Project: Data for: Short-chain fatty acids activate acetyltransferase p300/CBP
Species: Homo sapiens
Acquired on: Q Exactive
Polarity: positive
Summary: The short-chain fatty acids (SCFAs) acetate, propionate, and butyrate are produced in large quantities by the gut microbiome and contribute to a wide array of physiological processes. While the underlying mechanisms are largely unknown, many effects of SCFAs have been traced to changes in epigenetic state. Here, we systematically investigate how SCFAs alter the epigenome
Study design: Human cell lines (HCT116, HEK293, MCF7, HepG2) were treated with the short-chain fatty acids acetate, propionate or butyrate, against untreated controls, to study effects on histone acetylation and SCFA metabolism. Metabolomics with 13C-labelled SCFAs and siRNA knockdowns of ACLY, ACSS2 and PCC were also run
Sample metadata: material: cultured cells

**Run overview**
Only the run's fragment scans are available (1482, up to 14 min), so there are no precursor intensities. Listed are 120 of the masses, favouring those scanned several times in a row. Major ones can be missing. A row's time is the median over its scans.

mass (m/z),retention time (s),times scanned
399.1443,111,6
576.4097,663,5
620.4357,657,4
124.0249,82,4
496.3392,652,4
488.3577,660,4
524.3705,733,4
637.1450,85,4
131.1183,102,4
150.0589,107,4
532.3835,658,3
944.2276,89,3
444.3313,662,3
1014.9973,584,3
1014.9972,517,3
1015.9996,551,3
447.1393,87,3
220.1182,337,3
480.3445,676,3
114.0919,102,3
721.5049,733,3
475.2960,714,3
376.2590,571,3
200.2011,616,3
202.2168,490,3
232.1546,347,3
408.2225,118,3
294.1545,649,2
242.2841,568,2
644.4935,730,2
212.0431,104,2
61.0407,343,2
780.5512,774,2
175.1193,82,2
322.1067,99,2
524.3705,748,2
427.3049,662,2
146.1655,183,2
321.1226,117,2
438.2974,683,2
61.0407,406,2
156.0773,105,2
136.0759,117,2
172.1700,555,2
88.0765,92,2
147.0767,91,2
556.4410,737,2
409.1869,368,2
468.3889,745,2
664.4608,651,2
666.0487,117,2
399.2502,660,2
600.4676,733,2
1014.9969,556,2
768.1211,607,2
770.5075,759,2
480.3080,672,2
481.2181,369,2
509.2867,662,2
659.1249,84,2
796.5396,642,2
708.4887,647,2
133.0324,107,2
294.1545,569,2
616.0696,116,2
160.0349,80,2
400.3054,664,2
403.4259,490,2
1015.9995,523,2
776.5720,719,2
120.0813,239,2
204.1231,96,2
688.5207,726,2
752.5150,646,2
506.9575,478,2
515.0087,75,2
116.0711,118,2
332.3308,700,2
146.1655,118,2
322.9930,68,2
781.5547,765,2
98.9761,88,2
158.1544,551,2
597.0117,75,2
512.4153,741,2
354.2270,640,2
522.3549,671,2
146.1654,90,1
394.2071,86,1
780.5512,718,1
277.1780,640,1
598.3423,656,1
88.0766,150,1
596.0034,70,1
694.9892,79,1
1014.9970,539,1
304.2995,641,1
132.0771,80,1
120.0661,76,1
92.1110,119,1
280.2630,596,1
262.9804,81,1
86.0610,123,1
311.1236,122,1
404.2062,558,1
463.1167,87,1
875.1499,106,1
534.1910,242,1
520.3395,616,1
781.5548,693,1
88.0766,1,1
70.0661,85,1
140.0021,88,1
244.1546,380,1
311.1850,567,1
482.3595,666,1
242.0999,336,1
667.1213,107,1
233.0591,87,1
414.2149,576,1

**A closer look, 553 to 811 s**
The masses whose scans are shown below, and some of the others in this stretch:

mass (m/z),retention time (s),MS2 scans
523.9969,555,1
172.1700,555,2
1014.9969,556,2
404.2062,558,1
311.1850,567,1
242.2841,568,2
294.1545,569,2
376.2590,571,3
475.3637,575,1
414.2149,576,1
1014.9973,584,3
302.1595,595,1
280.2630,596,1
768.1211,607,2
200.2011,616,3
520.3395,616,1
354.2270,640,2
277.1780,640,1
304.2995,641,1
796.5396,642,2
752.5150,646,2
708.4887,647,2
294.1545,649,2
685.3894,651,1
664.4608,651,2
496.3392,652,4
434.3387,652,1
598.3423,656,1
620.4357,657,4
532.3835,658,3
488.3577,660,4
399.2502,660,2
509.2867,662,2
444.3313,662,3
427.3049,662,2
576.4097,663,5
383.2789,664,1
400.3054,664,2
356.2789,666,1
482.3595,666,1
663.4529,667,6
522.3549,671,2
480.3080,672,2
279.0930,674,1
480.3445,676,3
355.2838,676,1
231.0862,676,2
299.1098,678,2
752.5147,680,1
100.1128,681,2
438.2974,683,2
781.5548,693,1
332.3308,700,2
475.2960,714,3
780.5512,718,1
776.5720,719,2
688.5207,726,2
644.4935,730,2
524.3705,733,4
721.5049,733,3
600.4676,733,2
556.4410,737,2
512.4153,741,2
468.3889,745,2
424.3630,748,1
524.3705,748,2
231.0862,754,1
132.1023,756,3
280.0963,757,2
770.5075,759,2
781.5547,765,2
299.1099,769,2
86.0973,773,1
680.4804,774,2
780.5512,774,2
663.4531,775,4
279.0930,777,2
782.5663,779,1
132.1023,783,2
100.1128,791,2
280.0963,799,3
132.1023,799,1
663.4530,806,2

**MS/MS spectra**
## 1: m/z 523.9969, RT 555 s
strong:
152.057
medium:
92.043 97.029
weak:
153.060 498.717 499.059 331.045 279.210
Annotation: Tentatively Guanosine triphosphate, Nc1nc2c(ncn2C2OC(COP(=O)(O)OP(=O)(O)OP(=O)(O)O)C(O)C2O)c(=O)[nH]1 or a related isomer (C10H16N5O14P3, [M+H]+).
Peak formulas, by exact mass:
- 97.029 = C5H5O2+
Structure candidates for C10H16N5O14P3 [M+H]+, most likely first:
- 17% Guanosine triphosphate, Nc1nc2c(ncn2C2OC(COP(=O)(O)OP(=O)(O)OP(=O)(O)O)C(O)C2O)c(=O)[nH]1
- 7% 8-hydroxy-ATP, Nc1ncnc2c1nc(O)n2C1OC(COP(=O)(O)OP(=O)(O)OP(=O)(O)O)C(O)C1O
- 6% Nc1ncnc2c1N1OC1N2C1OC(COP(=O)(O)OP(=O)(O)OP(=O)(O)O)C(O)C1O
- 4% N=c1nc(O)c2ncn(C3OC(COP(=O)(O)OP(=O)(O)O)C(OP(=O)(O)O)C3O)c2[nH]1
- 66% not listed

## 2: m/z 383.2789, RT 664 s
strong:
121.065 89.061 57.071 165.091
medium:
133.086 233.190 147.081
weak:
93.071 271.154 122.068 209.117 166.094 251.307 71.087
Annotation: [M+H]+ of C22H38O5, probably Triton X-45(n=4), CC(C)(C)CC(C)(C)c1ccc(OCCOCCOCCOCCO)cc1.
Peak formulas, by exact mass:
- 271.154 = C14H23O5+ from *c1ccc(OCCOCCOCCOCCO)cc1
- 233.190 = C16H25O+ from *CCOc1ccc(C(C)(C)CC(C)(C)C)cc1
- 165.091 = C10H13O2+
- 147.081 = C10H11O+
- 121.065 = C8H9O+
- 93.071 = C7H9+
- 57.071 = C4H9+ from *C(C)(C)C
Structure candidates for C22H38O5 [M+H]+, most likely first:
- 76% Triton X-45(n=4), CC(C)(C)CC(C)(C)c1ccc(OCCOCCOCCOCCO)cc1
- 24% not listed

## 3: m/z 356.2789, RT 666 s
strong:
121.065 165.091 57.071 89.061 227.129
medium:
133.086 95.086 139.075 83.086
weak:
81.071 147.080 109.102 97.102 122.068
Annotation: [M+NH4]+ of C20H34O4, probably CC(C)(C)CC(C)(C)c1ccc(OCCOCCOCCO)cc1. Likely class: Benzene and substituted derivatives.
Peak formulas, by exact mass:
- 227.129 = C12H19O4+ from *c1ccc(OCCOCCOCCO)cc1
- 165.091 = C10H13O2+
- 147.080 = C10H11O+
- 139.075 = C8H11O2+
- 121.065 = C8H9O+
- 109.102 = C8H13+
- 97.102 = C7H13+
- 95.086 = C7H11+
- 83.086 = C6H11+
- 81.071 = C6H9+
- 57.071 = C4H9+ from *C(C)(C)C
Structure candidates for C20H34O4 [M+NH4]+, most likely first:
- 70% CC(C)(C)CC(C)(C)c1ccc(OCCOCCOCCO)cc1
- 30% not listed

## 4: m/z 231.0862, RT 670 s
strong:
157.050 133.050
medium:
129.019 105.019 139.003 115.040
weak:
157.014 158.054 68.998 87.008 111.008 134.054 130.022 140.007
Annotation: Likely formula C10H14O6 ([M+H]+, ion C10H15O6+).
Peak formulas, by exact mass:
- 157.050 = C7H9O4+ (C3H6O2 lost)
- 157.014 = C6H5O5+ (C4H10O lost)
- 133.050 = C5H9O4+ (C5H6O2 lost)
- 129.019 = C5H5O4+
- 115.040 = C5H7O3+
- 111.008 = C5H3O3+
- 105.019 = C3H5O4+
- 87.008 = C3H3O3+
- 68.998 = C3HO2+
Structure candidates, most likely first:
- 7% 5-ethoxy-3-ethoxycarbonyl-3-hydroxy-5-oxopentanoic acid, CCOC(=O)CC(O)(CC(=O)O)C(=O)OCC as [M+H-H2O]+
- 6% CCOC(=O)CC(=O)CC(=O)C(=O)OCC as [M+H]+ (in silico)
- 5% CCOC(=O)CC(O)(CC(=O)OCC)C(=O)O as [M+H-H2O]+
- 82% not listed

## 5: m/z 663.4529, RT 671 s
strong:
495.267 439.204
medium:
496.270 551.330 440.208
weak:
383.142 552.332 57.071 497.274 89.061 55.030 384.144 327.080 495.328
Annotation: [M+H]+ of C42H63O4P, probably Tris(2,4-di-tert-butylphenyl)phosphate, CC(C)(C)c1ccc(OP(=O)(Oc2ccc(C(C)(C)C)cc2C(C)(C)C)Oc2ccc(C(C)(C)C)cc2C(C)(C)C)c(C(C)(C)C)c1.
Peak formulas, by exact mass:
- 551.330 = C34H48O4P+
- 495.267 = C30H40O4P+
- 439.204 = C26H32O4P+
- 383.142 = C22H24O4P+
- 57.071 = C4H9+ from *C(C)(C)C
Structure candidates for C42H63O4P [M+H]+, most likely first:
- 82% Tris(2,4-di-tert-butylphenyl)phosphate, CC(C)(C)c1ccc(OP(=O)(Oc2ccc(C(C)(C)C)cc2C(C)(C)C)Oc2ccc(C(C)(C)C)cc2C(C)(C)C)c(C(C)(C)C)c1
- 18% not listed

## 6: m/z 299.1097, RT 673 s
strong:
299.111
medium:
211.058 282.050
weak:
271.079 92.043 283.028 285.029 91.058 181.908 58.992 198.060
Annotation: Tentatively Triethyl citrate, CCOC(=O)CC(O)(CC(=O)OCC)C(=O)OCC or a related isomer (C12H20O7, [M+Na]+).

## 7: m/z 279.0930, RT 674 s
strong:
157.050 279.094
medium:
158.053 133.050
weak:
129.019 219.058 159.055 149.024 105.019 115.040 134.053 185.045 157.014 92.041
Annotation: Best ion formula, uncertain: C18H16OP+. Some main peaks are unassigned, so the spectrum may be mixed.

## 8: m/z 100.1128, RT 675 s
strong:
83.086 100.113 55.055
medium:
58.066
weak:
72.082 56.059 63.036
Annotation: [M+H]+ of C6H13N, probably Cyclohexylamine, NC1CCCCC1.
Peak formulas, by exact mass:
- 100.113 = C6H14N+ (precursor)
- 83.086 = C6H11+ (NH3 lost)
- 72.082 = C4H10N+ (C2H4 lost)
- 58.066 = C3H8N+ (C3H6 lost)
- 55.055 = C4H7+ (C2H7N lost)
Structure candidates for C6H13N [M+H]+, most likely first:
- 72% Cyclohexylamine, NC1CCCCC1
- 28% not listed

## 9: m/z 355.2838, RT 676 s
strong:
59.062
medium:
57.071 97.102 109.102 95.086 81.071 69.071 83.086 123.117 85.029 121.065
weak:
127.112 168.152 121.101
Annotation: Best ion formula, uncertain: C21H39O4+. The call may need more than this one scan.
Peak formulas, by exact mass:
- 127.112 = C8H15O+
- 123.117 = C9H15+
- 121.101 = C9H13+
- 121.065 = C8H9O+
- 109.102 = C8H13+
- 97.102 = C7H13+
- 95.086 = C7H11+
- 85.029 = C4H5O2+
- 83.086 = C6H11+
- 81.071 = C6H9+
- 69.071 = C5H9+
- 57.071 = C4H9+

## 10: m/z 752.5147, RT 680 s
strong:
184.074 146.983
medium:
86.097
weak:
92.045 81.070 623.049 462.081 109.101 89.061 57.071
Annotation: By mass alone: 109.101 C8H13+, 89.061 C4H9O2+, 86.097 C5H12N+, 81.070 C6H9+.

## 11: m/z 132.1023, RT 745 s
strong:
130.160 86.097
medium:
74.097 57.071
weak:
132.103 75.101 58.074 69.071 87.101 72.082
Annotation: Composition C6H14NO2+; not identified further.

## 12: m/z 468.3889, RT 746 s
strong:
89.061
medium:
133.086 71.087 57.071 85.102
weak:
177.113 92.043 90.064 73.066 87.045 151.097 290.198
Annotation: Tentatively Hexaethylene glycol monododecyl ether, CCCCCCCCCCCCOCCOCCOCCOCCOCCOCCO or a related isomer (C24H50O7, [M+NH4]+).
Peak formulas, by exact mass:
- 85.102 = C6H13+
- 71.087 = C5H11+
- 57.071 = C4H9+

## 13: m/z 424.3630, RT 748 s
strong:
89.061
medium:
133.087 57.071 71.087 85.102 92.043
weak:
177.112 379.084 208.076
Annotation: Tentatively Laureth-5, CCCCCCCCCCCCOCCOCCOCCOCCOCCO or a related isomer (C22H46O6, [M+NH4]+).
Peak formulas, by exact mass:
- 85.102 = C6H13+
- 71.087 = C5H11+
- 57.071 = C4H9+

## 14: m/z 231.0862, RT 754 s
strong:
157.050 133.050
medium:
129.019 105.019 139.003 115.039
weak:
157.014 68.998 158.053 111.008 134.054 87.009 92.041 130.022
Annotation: Likely formula C10H14O6 ([M+H]+, ion C10H15O6+).
Peak formulas, by exact mass:
- 157.050 = C7H9O4+ (C3H6O2 lost)
- 157.014 = C6H5O5+ (C4H10O lost)
- 133.050 = C5H9O4+ (C5H6O2 lost)
- 129.019 = C5H5O4+
- 115.039 = C5H7O3+
- 111.008 = C5H3O3+
- 105.019 = C3H5O4+
- 68.998 = C3HO2+
Structure candidates, most likely first:
- 7% 5-ethoxy-3-ethoxycarbonyl-3-hydroxy-5-oxopentanoic acid, CCOC(=O)CC(O)(CC(=O)O)C(=O)OCC as [M+H-H2O]+
- 6% CCOC(=O)CC(=O)CC(=O)C(=O)OCC as [M+H]+ (in silico)
- 5% CCOC(=O)CC(O)(CC(=O)OCC)C(=O)O as [M+H-H2O]+
- 82% not listed

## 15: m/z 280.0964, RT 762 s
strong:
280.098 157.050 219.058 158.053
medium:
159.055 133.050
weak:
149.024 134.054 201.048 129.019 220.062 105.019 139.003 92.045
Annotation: Best ion formula, uncertain: C18H16OP+. The selected precursor is its M+1 isotope peak.

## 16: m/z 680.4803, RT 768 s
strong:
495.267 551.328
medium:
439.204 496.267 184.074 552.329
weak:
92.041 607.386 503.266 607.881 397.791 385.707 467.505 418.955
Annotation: Tentatively Tris(2,4-di-tert-butylphenyl)phosphate, CC(C)(C)c1ccc(OP(=O)(Oc2ccc(C(C)(C)C)cc2C(C)(C)C)Oc2ccc(C(C)(C)C)cc2C(C)(C)C)c(C(C)(C)C)c1 or a related isomer (C42H63O4P, [M+NH4]+).
Peak formulas, by exact mass:
- 551.328 = C34H48O4P+
- 496.267 = C29H39NO4P+
- 495.267 = C30H40O4P+
- 439.204 = C26H32O4P+
- 184.074 = C5H15NO4P+
Structure candidates for C42H63O4P [M+NH4]+, most likely first:
- 44% Tris(2,4-di-tert-butylphenyl)phosphate, CC(C)(C)c1ccc(OP(=O)(Oc2ccc(C(C)(C)C)cc2C(C)(C)C)Oc2ccc(C(C)(C)C)cc2C(C)(C)C)c(C(C)(C)C)c1
- 5% tris(3,5-ditert-butylphenyl) phosphate, CC(C)(C)c1cc(OP(=O)(Oc2cc(C(C)(C)C)cc(C(C)(C)C)c2)Oc2cc(C(C)(C)C)cc(C(C)(C)C)c2)cc(C(C)(C)C)c1
- 51% not listed

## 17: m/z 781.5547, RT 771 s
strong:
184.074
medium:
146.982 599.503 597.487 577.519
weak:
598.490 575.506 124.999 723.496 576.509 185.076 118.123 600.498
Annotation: Tentatively the lipid PC 36:5 (C44H78NO8P, [M+H]+). The selected precursor is its M+1 isotope peak.

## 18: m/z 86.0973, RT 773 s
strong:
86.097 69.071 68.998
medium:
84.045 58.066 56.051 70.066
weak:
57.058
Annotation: Neutral losses: NH3 to 69.071, C2H4 to 58.066. By mass alone: 70.066 C4H8N+, 69.071 C5H9+, 58.066 C3H8N+, 56.051 C3H6N+. Possible markers: 70.066 (proline immonium).

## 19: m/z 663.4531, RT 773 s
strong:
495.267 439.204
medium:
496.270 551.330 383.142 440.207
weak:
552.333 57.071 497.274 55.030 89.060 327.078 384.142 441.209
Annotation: [M+H]+ of C42H63O4P, probably Tris(2,4-di-tert-butylphenyl)phosphate, CC(C)(C)c1ccc(OP(=O)(Oc2ccc(C(C)(C)C)cc2C(C)(C)C)Oc2ccc(C(C)(C)C)cc2C(C)(C)C)c(C(C)(C)C)c1.
Peak formulas, by exact mass:
- 551.330 = C34H48O4P+
- 495.267 = C30H40O4P+
- 439.204 = C26H32O4P+
- 383.142 = C22H24O4P+
- 57.071 = C4H9+ from *C(C)(C)C
Structure candidates for C42H63O4P [M+H]+, most likely first:
- 83% Tris(2,4-di-tert-butylphenyl)phosphate, CC(C)(C)c1ccc(OP(=O)(Oc2ccc(C(C)(C)C)cc2C(C)(C)C)Oc2ccc(C(C)(C)C)cc2C(C)(C)C)c(C(C)(C)C)c1
- 17% not listed

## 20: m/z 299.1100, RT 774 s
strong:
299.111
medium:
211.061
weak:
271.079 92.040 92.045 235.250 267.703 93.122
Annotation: Likely Triethyl citrate, CCOC(=O)CC(O)(CC(=O)OCC)C(=O)OCC or a close isomer (C12H20O7, [M+Na]+).
Peak formulas, by exact mass:
- 299.111 = C12H20NaO7+ (precursor)
- 271.079 = C10H16NaO7+ (C2H4 lost)
- 211.061 = C10H11O5+
Structure candidates for C12H20O7 [M+Na]+, most likely first:
- 31% Triethyl citrate, CCOC(=O)CC(O)(CC(=O)OCC)C(=O)OCC
- 69% not listed

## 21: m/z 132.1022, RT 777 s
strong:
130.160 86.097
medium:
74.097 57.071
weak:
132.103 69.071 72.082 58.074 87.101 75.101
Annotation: Composition C6H14NO2+; not identified further.

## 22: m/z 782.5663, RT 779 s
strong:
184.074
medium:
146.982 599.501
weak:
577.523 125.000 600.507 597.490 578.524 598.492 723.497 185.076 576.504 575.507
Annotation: Best ion formula, uncertain: C42H82NNaO8P+. Likely class: Glycerophospholipids.
Peak formulas, by exact mass:
- 146.982 = C2H5NaO4P+

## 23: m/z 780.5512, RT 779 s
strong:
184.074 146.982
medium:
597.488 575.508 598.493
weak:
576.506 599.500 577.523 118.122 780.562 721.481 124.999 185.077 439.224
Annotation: Best ion formula, uncertain: C42H80NNaO8P+.
Peak formulas, by exact mass:
- 780.562 = C42H80NNaO8P+ (precursor)
- 575.508 = C37H67O4+
- 146.982 = C2H5NaO4P+
- 118.122 = C6H16NO+

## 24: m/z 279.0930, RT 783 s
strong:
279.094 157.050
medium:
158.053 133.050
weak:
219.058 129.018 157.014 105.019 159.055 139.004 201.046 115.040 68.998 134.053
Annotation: Best ion formula, uncertain: C18H16OP+. Some main peaks are unassigned, so the spectrum may be mixed.

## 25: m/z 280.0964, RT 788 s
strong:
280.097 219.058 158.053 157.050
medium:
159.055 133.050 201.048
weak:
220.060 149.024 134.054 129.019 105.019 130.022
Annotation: Best ion formula, uncertain: C18H16OP+. The selected precursor is its M+1 isotope peak.

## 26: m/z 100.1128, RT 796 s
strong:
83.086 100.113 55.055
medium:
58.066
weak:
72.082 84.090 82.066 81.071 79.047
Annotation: Likely formula C6H13N ([M+H]+, ion C6H14N+). Likely class: Organonitrogen compounds.
Peak formulas, by exact mass:
- 100.113 = C6H14N+ (precursor)
- 83.086 = C6H11+ (NH3 lost)
- 72.082 = C4H10N+ (C2H4 lost)
- 58.066 = C3H8N+ (C3H6 lost)
- 55.055 = C4H7+ (C2H7N lost)
Structure candidates for C6H13N [M+H]+, most likely first:
- 12% Cyclohexylamine, NC1CCCCC1
- 4% 2,2,3,3-tetramethylaziridine, CC1(C)NC1(C)C
- 84% not listed

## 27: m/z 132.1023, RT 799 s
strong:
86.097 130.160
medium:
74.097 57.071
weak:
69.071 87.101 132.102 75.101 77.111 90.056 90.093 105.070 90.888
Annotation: Tentatively Leucine, CC(C)CC(N)C(=O)O or a related isomer (C6H13NO2, [M+H]+). Likely class: Carboxylic acids and derivatives.
Peak formulas, by exact mass:
- 132.102 = C6H14NO2+ (precursor)
- 86.097 = C5H12N+ (CH2O2 lost)
- 74.097 = C4H12N+ (C2H2O2 lost)
- 69.071 = C5H9+ (CH5NO2 lost)
- 57.071 = C4H9+ (C2H5NO2 lost)

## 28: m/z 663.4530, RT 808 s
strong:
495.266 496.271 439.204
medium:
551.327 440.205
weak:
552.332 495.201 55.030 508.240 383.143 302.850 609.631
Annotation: [M+H]+ of C42H63O4P, probably Tris(2,4-di-tert-butylphenyl)phosphate, CC(C)(C)c1ccc(OP(=O)(Oc2ccc(C(C)(C)C)cc2C(C)(C)C)Oc2ccc(C(C)(C)C)cc2C(C)(C)C)c(C(C)(C)C)c1.
Peak formulas, by exact mass:
- 495.266 = C30H40O4P+
- 439.204 = C26H32O4P+
- 383.143 = C22H24O4P+
Structure candidates for C42H63O4P [M+H]+, most likely first:
- 81% Tris(2,4-di-tert-butylphenyl)phosphate, CC(C)(C)c1ccc(OP(=O)(Oc2ccc(C(C)(C)C)cc2C(C)(C)C)Oc2ccc(C(C)(C)C)cc2C(C)(C)C)c(C(C)(C)C)c1
- 19% not listed

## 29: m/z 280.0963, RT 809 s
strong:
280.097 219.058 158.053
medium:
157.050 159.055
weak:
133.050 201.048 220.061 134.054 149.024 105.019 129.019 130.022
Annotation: Best ion formula, uncertain: C18H16OP+. The selected precursor is its M+1 isotope peak.

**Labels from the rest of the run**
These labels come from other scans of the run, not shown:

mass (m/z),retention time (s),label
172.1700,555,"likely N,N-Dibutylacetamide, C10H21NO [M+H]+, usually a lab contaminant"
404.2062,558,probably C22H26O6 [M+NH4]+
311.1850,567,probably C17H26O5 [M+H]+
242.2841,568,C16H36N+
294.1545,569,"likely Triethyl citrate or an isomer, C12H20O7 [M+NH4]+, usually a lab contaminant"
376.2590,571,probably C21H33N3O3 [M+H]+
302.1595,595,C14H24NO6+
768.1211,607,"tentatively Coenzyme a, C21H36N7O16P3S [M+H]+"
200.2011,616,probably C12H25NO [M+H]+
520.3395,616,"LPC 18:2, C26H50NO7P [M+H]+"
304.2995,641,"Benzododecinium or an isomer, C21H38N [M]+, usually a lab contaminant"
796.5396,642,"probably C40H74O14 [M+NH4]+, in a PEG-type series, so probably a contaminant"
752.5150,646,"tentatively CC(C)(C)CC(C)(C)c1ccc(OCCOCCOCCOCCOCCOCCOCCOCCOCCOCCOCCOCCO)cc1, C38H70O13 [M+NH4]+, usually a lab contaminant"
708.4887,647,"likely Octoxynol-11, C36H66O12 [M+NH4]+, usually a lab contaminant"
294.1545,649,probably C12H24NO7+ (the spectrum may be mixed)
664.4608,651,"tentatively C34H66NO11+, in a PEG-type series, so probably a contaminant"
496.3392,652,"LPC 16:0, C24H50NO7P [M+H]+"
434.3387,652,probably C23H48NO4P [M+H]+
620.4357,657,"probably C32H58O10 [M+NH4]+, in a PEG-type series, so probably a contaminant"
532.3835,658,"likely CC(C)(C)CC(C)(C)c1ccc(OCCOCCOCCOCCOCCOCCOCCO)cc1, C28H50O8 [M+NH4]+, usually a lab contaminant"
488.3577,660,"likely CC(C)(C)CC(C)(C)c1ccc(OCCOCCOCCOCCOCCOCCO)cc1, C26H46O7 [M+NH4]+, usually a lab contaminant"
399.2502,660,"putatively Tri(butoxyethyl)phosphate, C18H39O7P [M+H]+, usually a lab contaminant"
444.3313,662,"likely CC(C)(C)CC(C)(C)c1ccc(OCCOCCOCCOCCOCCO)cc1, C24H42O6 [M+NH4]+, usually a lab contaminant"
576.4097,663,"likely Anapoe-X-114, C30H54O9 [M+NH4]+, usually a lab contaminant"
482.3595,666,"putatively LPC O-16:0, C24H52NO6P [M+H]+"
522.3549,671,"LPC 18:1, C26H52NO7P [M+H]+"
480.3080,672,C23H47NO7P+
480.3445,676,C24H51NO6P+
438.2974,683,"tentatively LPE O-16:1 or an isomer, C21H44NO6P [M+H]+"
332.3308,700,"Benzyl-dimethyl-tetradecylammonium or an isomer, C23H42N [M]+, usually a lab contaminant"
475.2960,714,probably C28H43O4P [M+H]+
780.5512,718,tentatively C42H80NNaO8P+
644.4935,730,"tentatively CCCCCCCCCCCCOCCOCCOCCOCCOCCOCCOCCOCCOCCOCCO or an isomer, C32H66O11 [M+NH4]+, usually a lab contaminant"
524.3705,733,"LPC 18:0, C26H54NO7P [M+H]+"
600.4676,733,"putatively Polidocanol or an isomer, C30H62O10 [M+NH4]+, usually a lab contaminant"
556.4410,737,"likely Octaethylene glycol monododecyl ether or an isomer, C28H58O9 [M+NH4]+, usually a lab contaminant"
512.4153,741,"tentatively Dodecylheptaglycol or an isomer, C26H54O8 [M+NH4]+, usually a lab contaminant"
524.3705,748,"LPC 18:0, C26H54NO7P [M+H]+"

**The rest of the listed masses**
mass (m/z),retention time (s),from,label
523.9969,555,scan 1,"tentatively Guanosine triphosphate or an isomer, C10H16N5O14P3 [M+H]+"
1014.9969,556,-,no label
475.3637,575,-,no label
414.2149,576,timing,probably [M+K]+ of the molecule that gives 376.2590 (C21H33N3O3)
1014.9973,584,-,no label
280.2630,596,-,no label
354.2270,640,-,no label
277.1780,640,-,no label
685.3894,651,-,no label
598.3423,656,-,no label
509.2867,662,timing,"probably [M+K]+ of the molecule that gives 488.3577 (C26H46O7), usually a lab contaminant"
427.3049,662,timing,"probably [M+H]+ of the molecule that gives 444.3313 (likely CC(C)(C)CC(C)(C)c1ccc(OCCOCCOCCOCCOCCO)cc1), usually a lab contaminant"
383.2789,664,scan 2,"likely Triton X-45(n=4), C22H38O5 [M+H]+, usually a lab contaminant"
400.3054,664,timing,"probably [M+NH4]+ of the molecule that gives 383.2789 (likely Triton X-45(n=4)), usually a lab contaminant"
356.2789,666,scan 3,"likely CC(C)(C)CC(C)(C)c1ccc(OCCOCCOCCO)cc1, C20H34O4 [M+NH4]+, usually a lab contaminant"
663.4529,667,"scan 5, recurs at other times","likely Tris(2,4-di-tert-butylphenyl)phosphate, C42H63O4P [M+H]+, usually a lab contaminant (perhaps background, or a peak's tail)"
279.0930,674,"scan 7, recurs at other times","tentatively C18H16OP+ (the spectrum may be mixed) (perhaps background, or a peak's tail)"
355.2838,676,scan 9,tentatively C21H39O4+
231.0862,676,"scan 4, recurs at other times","probably C10H14O6 [M+H]+ (perhaps background, or a peak's tail)"
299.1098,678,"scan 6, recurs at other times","tentatively Triethyl citrate or an isomer, C12H20O7 [M+Na]+, usually a lab contaminant (perhaps background, or a peak's tail)"
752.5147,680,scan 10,no label
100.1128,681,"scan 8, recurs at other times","likely Cyclohexylamine, C6H13N [M+H]+, usually a lab contaminant (perhaps background, or a peak's tail)"
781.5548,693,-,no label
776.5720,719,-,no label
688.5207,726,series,"likely a PEG-type polymer or detergent, in a series with steps of C2H4O"
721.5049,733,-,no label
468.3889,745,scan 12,"tentatively Hexaethylene glycol monododecyl ether or an isomer, C24H50O7 [M+NH4]+, usually a lab contaminant"
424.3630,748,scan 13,"tentatively Laureth-5 or an isomer, C22H46O6 [M+NH4]+, usually a lab contaminant"
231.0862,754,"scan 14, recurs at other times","probably C10H14O6 [M+H]+ (perhaps background, or a peak's tail)"
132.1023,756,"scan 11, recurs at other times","probably C6H14NO2+ (perhaps background, or a peak's tail)"
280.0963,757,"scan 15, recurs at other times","perhaps an isotope peak of C18H16OP+ (perhaps background, or a peak's tail)"
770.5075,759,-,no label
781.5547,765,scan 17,perhaps an isotope peak of C44H79NO8P+
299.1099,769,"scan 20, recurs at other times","likely Triethyl citrate or an isomer, C12H20O7 [M+Na]+, usually a lab contaminant (perhaps background, or a peak's tail)"
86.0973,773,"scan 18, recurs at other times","no label (perhaps background, or a peak's tail)"
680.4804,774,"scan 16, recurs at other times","tentatively Tris(2,4-di-tert-butylphenyl)phosphate or an isomer, C42H63O4P [M+NH4]+, usually a lab contaminant (perhaps background, or a peak's tail)"
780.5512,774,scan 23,tentatively C42H80NNaO8P+
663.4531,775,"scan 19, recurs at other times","likely Tris(2,4-di-tert-butylphenyl)phosphate, C42H63O4P [M+H]+, usually a lab contaminant (perhaps background, or a peak's tail)"
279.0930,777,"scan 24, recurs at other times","tentatively C18H16OP+ (the spectrum may be mixed) (perhaps background, or a peak's tail)"
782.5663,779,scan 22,tentatively C42H82NNaO8P+
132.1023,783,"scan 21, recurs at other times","probably C6H14NO2+ (perhaps background, or a peak's tail)"
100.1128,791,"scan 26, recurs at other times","probably C6H13N [M+H]+ (perhaps background, or a peak's tail)"
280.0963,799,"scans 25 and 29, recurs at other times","perhaps an isotope peak of C18H16OP+ (perhaps background, or a peak's tail)"
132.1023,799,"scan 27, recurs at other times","tentatively Leucine or an isomer, C6H13NO2 [M+H]+ (perhaps background, or a peak's tail)"
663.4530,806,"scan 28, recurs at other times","likely Tris(2,4-di-tert-butylphenyl)phosphate, C42H63O4P [M+H]+, usually a lab contaminant (perhaps background, or a peak's tail)"

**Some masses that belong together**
- At 571 s, 2 masses probably come from one molecule, C21H33N3O3: 376.2590 [M+H]+ and 414.2149 [M+K]+.
- At 660 s, 2 masses probably come from one molecule, likely CC(C)(C)CC(C)(C)c1ccc(OCCOCCOCCOCCOCCOCCO)cc1 (C26H46O7), usually a lab contaminant: 488.3577 [M+NH4]+ and 509.2867 [M+K]+.
- At 662 s, 2 masses probably come from one molecule, likely CC(C)(C)CC(C)(C)c1ccc(OCCOCCOCCOCCOCCO)cc1 (C24H42O6), usually a lab contaminant: 444.3313 [M+NH4]+ and 427.3049 [M+H]+.
- At 664 s, 2 masses probably come from one molecule, likely Triton X-45(n=4) (C22H38O5), usually a lab contaminant: 383.2789 [M+H]+ and 400.3054 [M+NH4]+.